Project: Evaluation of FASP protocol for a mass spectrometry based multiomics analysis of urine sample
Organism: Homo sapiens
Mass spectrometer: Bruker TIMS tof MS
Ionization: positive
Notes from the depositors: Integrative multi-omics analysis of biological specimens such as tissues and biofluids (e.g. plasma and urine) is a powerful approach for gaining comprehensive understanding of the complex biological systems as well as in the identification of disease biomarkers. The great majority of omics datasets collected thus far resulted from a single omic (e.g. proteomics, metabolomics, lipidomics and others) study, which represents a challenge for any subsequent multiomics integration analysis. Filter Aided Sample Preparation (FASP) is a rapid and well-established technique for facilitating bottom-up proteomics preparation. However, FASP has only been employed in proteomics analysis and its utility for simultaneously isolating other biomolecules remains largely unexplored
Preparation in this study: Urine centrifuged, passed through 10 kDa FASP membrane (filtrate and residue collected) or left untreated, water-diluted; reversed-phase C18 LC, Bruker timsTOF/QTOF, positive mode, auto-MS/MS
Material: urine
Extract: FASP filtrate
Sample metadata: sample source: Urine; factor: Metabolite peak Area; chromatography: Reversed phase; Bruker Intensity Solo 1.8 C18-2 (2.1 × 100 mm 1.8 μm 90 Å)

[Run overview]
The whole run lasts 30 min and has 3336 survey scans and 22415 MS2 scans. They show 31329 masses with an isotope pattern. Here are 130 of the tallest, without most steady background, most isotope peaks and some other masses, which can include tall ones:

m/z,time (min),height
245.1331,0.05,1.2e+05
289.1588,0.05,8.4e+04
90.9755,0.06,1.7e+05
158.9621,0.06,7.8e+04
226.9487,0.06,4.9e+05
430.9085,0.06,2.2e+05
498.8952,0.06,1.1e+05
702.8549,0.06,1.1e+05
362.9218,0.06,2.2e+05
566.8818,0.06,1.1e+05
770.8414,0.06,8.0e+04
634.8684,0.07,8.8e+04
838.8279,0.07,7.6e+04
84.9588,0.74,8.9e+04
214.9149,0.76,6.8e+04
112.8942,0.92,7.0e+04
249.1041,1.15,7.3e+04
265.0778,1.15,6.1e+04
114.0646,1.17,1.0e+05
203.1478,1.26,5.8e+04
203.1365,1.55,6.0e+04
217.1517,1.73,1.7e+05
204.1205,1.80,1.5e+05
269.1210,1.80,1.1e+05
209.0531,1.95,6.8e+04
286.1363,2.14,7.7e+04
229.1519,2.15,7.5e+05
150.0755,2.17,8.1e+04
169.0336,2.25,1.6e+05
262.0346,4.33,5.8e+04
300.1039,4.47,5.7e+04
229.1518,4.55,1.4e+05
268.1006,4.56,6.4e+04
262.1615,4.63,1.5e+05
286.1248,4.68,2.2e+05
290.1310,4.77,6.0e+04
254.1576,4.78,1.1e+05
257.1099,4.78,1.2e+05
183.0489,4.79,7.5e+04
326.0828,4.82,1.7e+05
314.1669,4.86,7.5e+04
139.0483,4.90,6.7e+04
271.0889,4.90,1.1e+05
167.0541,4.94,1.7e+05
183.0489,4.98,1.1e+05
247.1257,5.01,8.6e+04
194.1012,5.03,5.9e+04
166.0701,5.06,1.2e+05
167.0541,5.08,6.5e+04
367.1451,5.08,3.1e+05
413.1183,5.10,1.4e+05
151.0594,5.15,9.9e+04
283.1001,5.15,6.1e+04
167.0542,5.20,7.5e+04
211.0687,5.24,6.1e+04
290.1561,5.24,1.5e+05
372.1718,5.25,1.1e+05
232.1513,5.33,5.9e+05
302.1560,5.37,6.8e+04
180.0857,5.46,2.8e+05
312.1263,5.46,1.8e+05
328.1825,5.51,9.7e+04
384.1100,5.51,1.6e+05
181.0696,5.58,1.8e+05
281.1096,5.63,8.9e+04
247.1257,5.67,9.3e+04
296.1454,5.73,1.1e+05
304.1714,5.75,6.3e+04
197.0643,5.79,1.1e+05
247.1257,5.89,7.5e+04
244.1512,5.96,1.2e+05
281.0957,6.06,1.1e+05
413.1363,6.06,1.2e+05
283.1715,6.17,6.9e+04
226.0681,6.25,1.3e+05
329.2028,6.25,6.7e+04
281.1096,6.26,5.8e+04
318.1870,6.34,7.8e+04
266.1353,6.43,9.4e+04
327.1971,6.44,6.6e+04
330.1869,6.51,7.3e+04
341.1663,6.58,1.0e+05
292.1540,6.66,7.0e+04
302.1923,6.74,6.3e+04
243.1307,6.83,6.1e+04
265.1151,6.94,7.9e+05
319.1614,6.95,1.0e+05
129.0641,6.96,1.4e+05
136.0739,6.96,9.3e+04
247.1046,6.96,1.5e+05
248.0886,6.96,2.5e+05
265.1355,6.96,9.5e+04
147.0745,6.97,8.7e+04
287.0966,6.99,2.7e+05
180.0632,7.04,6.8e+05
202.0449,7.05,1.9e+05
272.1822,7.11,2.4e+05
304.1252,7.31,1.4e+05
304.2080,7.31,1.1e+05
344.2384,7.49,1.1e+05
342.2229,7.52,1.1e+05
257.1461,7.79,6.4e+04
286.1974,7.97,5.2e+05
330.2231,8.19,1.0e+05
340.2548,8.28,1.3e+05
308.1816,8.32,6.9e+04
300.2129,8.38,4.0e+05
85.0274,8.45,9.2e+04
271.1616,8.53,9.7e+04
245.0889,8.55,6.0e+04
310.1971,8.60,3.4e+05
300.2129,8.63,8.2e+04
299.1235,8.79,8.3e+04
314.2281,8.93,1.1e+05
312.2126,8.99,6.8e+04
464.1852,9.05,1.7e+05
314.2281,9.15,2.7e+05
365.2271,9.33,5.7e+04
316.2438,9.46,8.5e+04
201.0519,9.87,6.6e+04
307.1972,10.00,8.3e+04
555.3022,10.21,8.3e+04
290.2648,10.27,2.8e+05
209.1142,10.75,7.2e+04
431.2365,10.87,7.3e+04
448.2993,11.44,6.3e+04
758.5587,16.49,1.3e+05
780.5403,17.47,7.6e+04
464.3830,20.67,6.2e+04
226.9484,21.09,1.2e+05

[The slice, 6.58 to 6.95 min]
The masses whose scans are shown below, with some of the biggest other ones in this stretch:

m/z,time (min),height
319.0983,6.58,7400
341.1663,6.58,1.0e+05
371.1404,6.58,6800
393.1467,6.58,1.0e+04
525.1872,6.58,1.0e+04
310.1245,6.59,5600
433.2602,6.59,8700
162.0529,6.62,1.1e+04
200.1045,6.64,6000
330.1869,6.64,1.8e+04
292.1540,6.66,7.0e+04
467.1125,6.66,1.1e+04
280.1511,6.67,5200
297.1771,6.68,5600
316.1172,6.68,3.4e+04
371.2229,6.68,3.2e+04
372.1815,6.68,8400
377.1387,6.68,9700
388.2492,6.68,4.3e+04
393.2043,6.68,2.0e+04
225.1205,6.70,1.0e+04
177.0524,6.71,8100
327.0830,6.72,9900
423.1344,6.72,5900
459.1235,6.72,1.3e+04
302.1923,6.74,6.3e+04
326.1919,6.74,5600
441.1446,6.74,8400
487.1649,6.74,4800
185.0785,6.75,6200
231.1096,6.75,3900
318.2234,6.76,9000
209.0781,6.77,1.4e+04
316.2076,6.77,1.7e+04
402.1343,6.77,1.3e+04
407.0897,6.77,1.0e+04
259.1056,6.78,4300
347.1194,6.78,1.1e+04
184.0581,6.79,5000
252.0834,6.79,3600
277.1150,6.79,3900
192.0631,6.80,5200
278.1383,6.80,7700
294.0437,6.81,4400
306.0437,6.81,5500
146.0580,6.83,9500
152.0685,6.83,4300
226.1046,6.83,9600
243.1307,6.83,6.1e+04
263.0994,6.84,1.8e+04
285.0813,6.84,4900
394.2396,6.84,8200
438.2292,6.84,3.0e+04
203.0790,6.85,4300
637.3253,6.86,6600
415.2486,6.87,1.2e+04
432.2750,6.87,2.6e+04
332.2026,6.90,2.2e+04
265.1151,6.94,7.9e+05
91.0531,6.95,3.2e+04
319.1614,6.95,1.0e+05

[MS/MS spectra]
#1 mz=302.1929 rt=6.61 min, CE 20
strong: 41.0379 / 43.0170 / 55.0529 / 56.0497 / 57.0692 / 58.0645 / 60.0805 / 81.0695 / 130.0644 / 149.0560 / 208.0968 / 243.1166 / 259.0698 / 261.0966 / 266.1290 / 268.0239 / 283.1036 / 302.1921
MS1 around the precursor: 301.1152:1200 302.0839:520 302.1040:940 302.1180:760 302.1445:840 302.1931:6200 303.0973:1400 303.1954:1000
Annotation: Likely formula C15H27NO5 ([M+H]+, ion C15H28NO5+). This scan alone may not settle the call.

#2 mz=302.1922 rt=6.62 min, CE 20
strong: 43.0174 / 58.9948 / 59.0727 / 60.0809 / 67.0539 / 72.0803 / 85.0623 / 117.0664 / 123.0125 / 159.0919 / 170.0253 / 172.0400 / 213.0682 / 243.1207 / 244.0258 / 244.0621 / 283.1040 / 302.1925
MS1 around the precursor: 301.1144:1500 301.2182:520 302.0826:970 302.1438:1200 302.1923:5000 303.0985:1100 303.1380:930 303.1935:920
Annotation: Precursor loses C3H9N to 243.1207. Ion formula probably C15H28NO5+. This scan alone may not settle the call.

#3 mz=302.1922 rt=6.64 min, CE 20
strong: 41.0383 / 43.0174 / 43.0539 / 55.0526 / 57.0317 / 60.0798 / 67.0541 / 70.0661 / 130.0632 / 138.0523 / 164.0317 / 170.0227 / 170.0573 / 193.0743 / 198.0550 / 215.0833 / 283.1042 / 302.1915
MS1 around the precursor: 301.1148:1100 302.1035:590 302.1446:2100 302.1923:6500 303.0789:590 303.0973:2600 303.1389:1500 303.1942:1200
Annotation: Likely formula C15H27NO5 ([M+H]+, ion C15H28NO5+). This scan alone may not settle the call.

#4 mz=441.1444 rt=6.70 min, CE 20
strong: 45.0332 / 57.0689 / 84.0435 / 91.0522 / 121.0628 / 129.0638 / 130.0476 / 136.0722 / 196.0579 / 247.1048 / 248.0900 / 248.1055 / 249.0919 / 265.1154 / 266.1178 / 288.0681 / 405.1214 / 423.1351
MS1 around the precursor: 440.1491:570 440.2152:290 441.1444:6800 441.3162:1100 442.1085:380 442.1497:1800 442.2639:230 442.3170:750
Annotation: Precursor loses H2O to 423.1351, 2 H2O to 405.1214, C6H8O6 to 265.1154. Ion formula probably C19H25N2O10+. This scan alone may not settle the call.

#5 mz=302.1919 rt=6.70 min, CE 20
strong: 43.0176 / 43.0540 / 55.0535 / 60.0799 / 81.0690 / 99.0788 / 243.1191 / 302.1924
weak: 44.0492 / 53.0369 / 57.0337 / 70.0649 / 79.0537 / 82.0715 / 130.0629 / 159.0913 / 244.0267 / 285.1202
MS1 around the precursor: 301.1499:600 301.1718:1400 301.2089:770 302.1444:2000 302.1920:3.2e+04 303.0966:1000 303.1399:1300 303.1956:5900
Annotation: Precursor loses C3H9N to 243.1191. Likely formula C15H27NO5 ([M+H]+, ion C15H28NO5+).

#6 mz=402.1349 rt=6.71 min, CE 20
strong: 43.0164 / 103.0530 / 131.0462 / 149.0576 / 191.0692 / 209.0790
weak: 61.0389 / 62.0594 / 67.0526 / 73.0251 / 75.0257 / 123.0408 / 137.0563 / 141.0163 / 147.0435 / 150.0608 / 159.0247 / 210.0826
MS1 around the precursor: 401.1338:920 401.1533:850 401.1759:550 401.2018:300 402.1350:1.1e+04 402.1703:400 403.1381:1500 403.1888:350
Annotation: Likely formula C17H20O10 ([M+NH4]+, ion C17H24NO10+). This scan alone may not settle the call.

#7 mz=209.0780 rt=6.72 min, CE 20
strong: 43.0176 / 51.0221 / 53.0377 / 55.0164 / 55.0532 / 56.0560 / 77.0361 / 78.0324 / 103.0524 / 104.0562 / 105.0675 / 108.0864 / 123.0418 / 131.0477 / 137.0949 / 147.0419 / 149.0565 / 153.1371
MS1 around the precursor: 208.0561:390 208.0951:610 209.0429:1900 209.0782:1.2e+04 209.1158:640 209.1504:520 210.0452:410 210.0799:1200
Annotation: Appears at about the same time as scan 6, which has this ion among its fragments, so it may be a piece formed before the scan. From this scan alone: Precursor loses C2H4O2 to 149.0565, C5H8O4 to 77.0361. Likely formula C11H12O4 ([M+H]+, ion C11H13O4+). This scan alone may not settle the call.
Possible structures for C11H12O4 [M+H]+ (probability):
5-(3,4-Dihydroxybenzyl)-4,5-dihydrofuran-2(3H)-one, O=C1CCC(Cc2ccc(O)c(O)c2)O1: 0.14
3-(3,4-dihydroxyphenyl)prop-2-enyl acetate, CC(=O)OCC=Cc1ccc(O)c(O)c1: 0.05
none of these: 0.81

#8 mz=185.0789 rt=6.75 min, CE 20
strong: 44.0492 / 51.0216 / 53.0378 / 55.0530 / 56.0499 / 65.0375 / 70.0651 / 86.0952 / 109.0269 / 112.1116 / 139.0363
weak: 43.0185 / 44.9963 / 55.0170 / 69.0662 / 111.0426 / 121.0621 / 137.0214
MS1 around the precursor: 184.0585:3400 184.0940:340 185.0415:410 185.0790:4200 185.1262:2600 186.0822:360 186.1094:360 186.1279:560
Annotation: Precursor loses C2H6O to 139.0363, C5H8O4 to 53.0378. By mass alone: 56.0499 C3H6N+, 55.0530 C4H7+, 55.0170 C3H3O+, 44.0492 C2H6N+, 43.0185 C2H3O+. Formula: undetermined. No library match.

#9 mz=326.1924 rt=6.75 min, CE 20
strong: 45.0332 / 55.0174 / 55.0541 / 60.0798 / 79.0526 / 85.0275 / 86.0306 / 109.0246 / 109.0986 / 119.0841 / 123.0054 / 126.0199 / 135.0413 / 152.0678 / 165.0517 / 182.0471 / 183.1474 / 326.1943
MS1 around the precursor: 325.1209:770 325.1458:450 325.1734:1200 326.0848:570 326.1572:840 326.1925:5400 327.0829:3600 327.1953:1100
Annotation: Fragments are those of a acylcarnitine. Mass fits CAR 10:3;O, C17H27NO5, as [M+H]+. Only the carbons, unsaturation and extra oxygens of the chain are known.

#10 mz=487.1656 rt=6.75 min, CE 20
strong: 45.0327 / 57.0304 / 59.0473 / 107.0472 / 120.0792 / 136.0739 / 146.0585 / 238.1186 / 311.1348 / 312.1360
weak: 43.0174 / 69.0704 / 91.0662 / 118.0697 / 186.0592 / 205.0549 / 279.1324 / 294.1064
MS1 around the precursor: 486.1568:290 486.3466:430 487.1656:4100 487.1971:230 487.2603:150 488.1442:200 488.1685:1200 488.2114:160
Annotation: Precursor loses C6H8O6 to 311.1348. By mass alone: 69.0704 C5H9+, 59.0473 C3H7O+, 45.0327 C2H5O+, 43.0174 C2H3O+. Candidate ion formulas, none certain: C19H27N4O11+ 0.09. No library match.

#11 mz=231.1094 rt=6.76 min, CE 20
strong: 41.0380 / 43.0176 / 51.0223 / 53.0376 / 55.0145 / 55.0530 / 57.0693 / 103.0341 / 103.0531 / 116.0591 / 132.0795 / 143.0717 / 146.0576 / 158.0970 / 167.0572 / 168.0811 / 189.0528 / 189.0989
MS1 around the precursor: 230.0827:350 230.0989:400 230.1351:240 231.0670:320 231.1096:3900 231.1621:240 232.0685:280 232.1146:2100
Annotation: Precursor loses C2H2O to 189.0989. By mass alone: 57.0693 C4H9+, 55.0530 C4H7+, 43.0176 C2H3O+, 41.0380 C3H5+. Formula: undetermined. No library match.

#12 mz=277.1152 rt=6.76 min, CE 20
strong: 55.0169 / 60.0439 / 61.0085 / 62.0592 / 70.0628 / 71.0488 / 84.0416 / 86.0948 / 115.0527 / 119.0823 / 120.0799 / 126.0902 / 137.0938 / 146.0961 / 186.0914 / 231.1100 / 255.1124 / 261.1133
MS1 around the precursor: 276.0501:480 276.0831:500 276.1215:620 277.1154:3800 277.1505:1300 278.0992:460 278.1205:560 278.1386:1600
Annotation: Precursor loses CH2O2 to 231.1100. By mass alone: 86.0948 C5H12N+, 62.0592 C2H8NO+, 60.0439 C2H6NO+, 55.0169 C3H3O+. Candidate ion formulas, none certain: C14H17N2O4+ 0.73. If right, neutral C14H16N2O4, [M+H]+. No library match.

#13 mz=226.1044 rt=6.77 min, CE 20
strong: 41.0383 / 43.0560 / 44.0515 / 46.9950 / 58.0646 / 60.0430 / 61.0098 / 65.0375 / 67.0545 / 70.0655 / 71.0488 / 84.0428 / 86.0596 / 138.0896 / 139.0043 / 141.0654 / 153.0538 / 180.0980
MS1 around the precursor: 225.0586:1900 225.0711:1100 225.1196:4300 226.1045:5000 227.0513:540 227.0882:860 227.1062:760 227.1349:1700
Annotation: Precursor loses CH2O2 to 180.0980. Likely formula C11H15NO4 ([M+H]+, ion C11H16NO4+). This scan alone may not settle the call.
Possible structures for C11H15NO4 [M+H]+ (probability):
CC(C)(C)C1OC(=O)C2(C=O)CCC(=O)N12: 0.23
CC=CC=CC(=O)N1CC(O)CC1C(=O)O: 0.06
none of these: 0.71

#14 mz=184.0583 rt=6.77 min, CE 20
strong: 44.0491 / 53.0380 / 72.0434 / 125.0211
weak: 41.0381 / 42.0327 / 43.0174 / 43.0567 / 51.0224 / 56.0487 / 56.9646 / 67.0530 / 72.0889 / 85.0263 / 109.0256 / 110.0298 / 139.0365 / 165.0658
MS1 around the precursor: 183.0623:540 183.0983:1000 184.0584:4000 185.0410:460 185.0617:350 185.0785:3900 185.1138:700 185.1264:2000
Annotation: Composition C8H10NO4+; not identified further. This scan alone may not settle the call.
Possible structures for C8H9NO4 [M+H]+ (probability):
2-[(5-methylfuran-2-carbonyl)amino]acetic acid, Cc1ccc(C(=O)NCC(=O)O)o1: 0.14
none of these: 0.86

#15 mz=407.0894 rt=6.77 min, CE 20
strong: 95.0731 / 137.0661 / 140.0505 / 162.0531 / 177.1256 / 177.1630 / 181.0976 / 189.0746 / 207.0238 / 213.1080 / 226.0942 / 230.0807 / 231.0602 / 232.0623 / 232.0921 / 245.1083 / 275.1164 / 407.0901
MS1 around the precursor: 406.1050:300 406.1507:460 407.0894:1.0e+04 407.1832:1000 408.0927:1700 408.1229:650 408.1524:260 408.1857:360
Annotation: Elutes with scan 6, and together they fit one molecule, C17H20O10, as [M+NH4]+ there and [M+Na]+ here. So this ion is probably C17H20NaO10+.

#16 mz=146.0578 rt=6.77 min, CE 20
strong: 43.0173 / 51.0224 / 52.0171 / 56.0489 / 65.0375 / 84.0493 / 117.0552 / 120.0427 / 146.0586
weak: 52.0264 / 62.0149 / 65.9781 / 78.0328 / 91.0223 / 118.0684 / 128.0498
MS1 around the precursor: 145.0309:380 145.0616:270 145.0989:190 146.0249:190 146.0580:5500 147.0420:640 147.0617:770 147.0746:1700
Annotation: Composition C9H8NO+; not identified further. This scan alone may not settle the call.

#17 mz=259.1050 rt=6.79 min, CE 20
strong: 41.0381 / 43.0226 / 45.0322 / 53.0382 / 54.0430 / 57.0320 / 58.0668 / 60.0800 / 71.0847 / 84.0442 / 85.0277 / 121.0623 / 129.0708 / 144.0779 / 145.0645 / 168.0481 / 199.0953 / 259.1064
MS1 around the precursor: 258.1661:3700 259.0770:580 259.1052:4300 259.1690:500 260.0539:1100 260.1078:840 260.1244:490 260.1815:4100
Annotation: By mass alone: 71.0847 C5H11+, 60.0800 C3H10N+, 57.0320 C3H5O+, 45.0322 C2H5O+, 41.0381 C3H5+. Candidate ion formulas, none certain: C14H15N2O3+ 0.53. If right, neutral C14H14N2O3, [M+H]+. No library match.

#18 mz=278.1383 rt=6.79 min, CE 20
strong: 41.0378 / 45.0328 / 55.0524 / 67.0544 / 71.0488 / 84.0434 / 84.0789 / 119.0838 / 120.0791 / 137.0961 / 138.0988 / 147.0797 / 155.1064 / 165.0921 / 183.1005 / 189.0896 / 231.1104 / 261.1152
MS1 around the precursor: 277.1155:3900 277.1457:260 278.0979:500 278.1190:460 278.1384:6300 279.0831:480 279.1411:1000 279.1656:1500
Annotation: By mass alone: 84.0789 C5H10N+, 67.0544 C5H7+, 55.0524 C4H7+, 45.0328 C2H5O+, 41.0378 C3H5+. Candidate ion formulas, none certain: C12H24NO4S+ 0.26. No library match.

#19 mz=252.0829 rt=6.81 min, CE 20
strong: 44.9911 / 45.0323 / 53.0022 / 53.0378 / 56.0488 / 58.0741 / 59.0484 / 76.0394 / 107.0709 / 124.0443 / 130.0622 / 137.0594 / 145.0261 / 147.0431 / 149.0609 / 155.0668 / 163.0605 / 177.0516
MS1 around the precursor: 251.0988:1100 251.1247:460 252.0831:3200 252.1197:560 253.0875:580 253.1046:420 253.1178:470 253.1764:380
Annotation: Precursor loses C2H5NO2 to 177.0516. By mass alone: 76.0394 C2H6NO2+, 59.0484 C3H7O+, 56.0488 C3H6N+, 45.0323 C2H5O+. Candidate ion formulas, none certain: C10H13F3NO3+ 0.46. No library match.

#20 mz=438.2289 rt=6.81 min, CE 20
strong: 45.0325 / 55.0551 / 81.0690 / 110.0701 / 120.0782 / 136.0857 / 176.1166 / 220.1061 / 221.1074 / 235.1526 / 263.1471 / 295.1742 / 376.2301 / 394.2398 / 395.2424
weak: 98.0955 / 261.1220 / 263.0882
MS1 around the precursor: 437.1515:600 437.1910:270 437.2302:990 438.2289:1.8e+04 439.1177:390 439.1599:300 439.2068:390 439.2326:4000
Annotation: Precursor loses CO2 to 394.2398, C8H13NO5 to 235.1526. By mass alone: 98.0955 C6H12N+, 55.0551 C4H7+, 45.0325 C2H5O+. Formula: undetermined. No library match.

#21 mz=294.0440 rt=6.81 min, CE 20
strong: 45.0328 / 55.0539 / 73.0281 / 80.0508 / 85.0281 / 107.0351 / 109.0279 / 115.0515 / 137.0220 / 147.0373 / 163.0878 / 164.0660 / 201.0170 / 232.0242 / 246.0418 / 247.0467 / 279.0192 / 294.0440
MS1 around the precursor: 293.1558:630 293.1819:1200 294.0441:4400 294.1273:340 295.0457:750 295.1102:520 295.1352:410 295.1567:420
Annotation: Precursor loses CH4S to 246.0418. By mass alone: 80.0508 C5H6N+, 73.0281 C3H5O2+, 55.0539 C4H7+, 45.0328 C2H5O+. Formula: undetermined. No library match.

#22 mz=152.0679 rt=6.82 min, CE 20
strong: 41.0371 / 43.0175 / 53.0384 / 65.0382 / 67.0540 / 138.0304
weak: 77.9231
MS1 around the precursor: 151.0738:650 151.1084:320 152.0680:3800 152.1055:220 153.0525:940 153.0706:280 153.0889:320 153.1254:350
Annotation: Ion formula probably C8H10NO2+. This scan alone may not settle the call.

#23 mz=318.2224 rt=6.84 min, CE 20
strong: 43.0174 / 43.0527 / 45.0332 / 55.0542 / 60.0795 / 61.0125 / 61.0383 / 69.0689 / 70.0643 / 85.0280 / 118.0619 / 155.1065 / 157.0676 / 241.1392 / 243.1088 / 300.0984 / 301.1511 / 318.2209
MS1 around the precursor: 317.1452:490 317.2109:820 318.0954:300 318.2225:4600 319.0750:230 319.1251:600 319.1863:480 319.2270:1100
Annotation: By mass alone: 70.0643 C4H8N+, 69.0689 C5H9+, 60.0795 C3H10N+, 55.0542 C4H7+, 43.0174 C2H3O+. Formula: undetermined. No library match.

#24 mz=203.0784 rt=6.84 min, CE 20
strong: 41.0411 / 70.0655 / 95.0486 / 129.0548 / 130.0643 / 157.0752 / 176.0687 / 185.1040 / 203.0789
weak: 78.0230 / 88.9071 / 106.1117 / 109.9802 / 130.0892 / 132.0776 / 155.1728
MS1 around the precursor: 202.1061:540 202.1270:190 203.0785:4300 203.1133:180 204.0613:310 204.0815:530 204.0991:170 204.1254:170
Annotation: Precursor loses HCN to 176.0687. By mass alone: 70.0655 C4H8N+. Candidate ion formulas, none certain: C11H11N2O2+ 0.71. If right, neutral C11H10N2O2, [M+H]+. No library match.

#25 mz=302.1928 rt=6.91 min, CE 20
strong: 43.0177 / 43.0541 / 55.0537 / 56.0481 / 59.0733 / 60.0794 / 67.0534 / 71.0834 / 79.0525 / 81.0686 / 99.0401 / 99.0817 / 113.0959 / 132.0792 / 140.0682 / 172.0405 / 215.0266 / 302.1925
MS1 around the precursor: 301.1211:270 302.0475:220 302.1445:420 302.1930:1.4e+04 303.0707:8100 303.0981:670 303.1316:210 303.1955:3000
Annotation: Likely formula C15H27NO5 ([M+H]+, ion C15H28NO5+). This scan alone may not settle the call.

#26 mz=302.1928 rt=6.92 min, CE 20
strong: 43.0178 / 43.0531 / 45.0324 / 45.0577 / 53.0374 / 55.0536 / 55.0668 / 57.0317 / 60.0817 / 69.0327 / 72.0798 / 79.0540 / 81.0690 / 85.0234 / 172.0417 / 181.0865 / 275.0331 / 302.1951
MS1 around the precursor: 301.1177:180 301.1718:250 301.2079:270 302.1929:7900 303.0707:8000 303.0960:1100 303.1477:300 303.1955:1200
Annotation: Likely formula C15H27NO5 ([M+H]+, ion C15H28NO5+). This scan alone may not settle the call.

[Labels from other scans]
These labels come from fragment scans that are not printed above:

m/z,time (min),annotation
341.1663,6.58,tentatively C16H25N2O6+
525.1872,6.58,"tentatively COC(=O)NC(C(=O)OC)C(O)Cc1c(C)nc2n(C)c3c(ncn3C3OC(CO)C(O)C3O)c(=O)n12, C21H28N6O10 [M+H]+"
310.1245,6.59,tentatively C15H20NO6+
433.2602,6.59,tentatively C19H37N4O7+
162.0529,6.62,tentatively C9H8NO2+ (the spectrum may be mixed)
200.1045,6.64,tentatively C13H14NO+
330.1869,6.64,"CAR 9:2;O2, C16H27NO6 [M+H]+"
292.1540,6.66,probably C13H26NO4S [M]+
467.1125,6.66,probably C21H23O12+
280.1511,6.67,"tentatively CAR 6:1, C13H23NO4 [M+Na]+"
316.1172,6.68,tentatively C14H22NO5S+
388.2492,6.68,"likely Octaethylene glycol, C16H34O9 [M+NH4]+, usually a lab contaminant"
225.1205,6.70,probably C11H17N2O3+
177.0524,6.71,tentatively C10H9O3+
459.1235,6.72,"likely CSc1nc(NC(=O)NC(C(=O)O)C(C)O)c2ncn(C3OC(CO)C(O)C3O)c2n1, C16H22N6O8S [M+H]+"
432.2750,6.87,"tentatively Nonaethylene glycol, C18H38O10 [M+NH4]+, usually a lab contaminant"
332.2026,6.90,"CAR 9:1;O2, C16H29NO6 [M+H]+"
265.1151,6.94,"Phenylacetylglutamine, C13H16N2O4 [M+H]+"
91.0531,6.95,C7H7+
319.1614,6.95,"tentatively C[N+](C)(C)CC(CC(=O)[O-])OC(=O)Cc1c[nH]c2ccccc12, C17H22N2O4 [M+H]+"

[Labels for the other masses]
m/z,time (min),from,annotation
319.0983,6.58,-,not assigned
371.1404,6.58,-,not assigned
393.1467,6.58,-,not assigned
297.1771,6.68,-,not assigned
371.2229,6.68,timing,"probably [M+H]+ of the molecule that gives 388.2492 (likely Octaethylene glycol), usually a lab contaminant"
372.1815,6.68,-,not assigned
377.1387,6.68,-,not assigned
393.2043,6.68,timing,"probably [M+Na]+ of the molecule that gives 388.2492 (likely Octaethylene glycol), usually a lab contaminant"
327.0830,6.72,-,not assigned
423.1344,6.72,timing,probably an in-source fragment of the molecule that gives 441.1446 (tentatively C19H25N2O10+)
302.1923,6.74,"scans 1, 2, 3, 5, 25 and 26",probably C15H27NO5 [M+H]+
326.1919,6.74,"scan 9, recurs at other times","CAR 10:3;O, C17H27NO5 [M+H]+ (perhaps background, or a peak's tail)"
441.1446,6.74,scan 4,tentatively C19H25N2O10+
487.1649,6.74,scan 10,not assigned
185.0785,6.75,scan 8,not assigned
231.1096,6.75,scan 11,not assigned
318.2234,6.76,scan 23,not assigned
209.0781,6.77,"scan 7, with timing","C11H13O4+, probably an in-source fragment of the molecule that gives 402.1343 (C17H20O10)"
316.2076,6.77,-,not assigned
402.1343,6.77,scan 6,probably C17H20O10 [M+NH4]+
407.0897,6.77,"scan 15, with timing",probably [M+Na]+ of the molecule that gives 402.1343 (C17H20O10)
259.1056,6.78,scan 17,not assigned
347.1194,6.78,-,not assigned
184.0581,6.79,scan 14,probably C8H10NO4+
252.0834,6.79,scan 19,not assigned
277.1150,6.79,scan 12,not assigned
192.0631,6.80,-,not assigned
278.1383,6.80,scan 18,not assigned
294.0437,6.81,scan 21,not assigned
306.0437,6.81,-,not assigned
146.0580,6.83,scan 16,probably C9H8NO+
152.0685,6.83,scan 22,tentatively C8H10NO2+
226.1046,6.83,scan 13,probably C11H15NO4 [M+H]+
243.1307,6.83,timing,probably [M+NH4]+ of the molecule that gives 226.1046 (C11H15NO4)
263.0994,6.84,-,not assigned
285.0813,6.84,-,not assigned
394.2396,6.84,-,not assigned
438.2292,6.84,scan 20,not assigned
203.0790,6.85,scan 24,not assigned
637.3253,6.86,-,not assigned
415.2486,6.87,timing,"probably [M+H]+ of the molecule that gives 432.2750 (tentatively Nonaethylene glycol), usually a lab contaminant"

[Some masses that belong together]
- At 6.68 min, 3 masses probably come from one molecule, likely Octaethylene glycol (C16H34O9), usually a lab contaminant: 388.2492 [M+NH4]+, 371.2229 [M+H]+ and 393.2043 [M+Na]+.
- At 6.77 min, 3 masses probably come from one molecule, C17H20O10: 402.1343 [M+NH4]+, 407.0897 [M+Na]+ and 209.0781 fragment.
- At 6.83 min, 2 masses probably come from one molecule, C11H15NO4: 226.1046 [M+H]+ and 243.1307 [M+NH4]+.
- At 6.87 min, 2 masses probably come from one molecule, tentatively Nonaethylene glycol (C18H38O10), usually a lab contaminant: 432.2750 [M+NH4]+ and 415.2486 [M+H]+.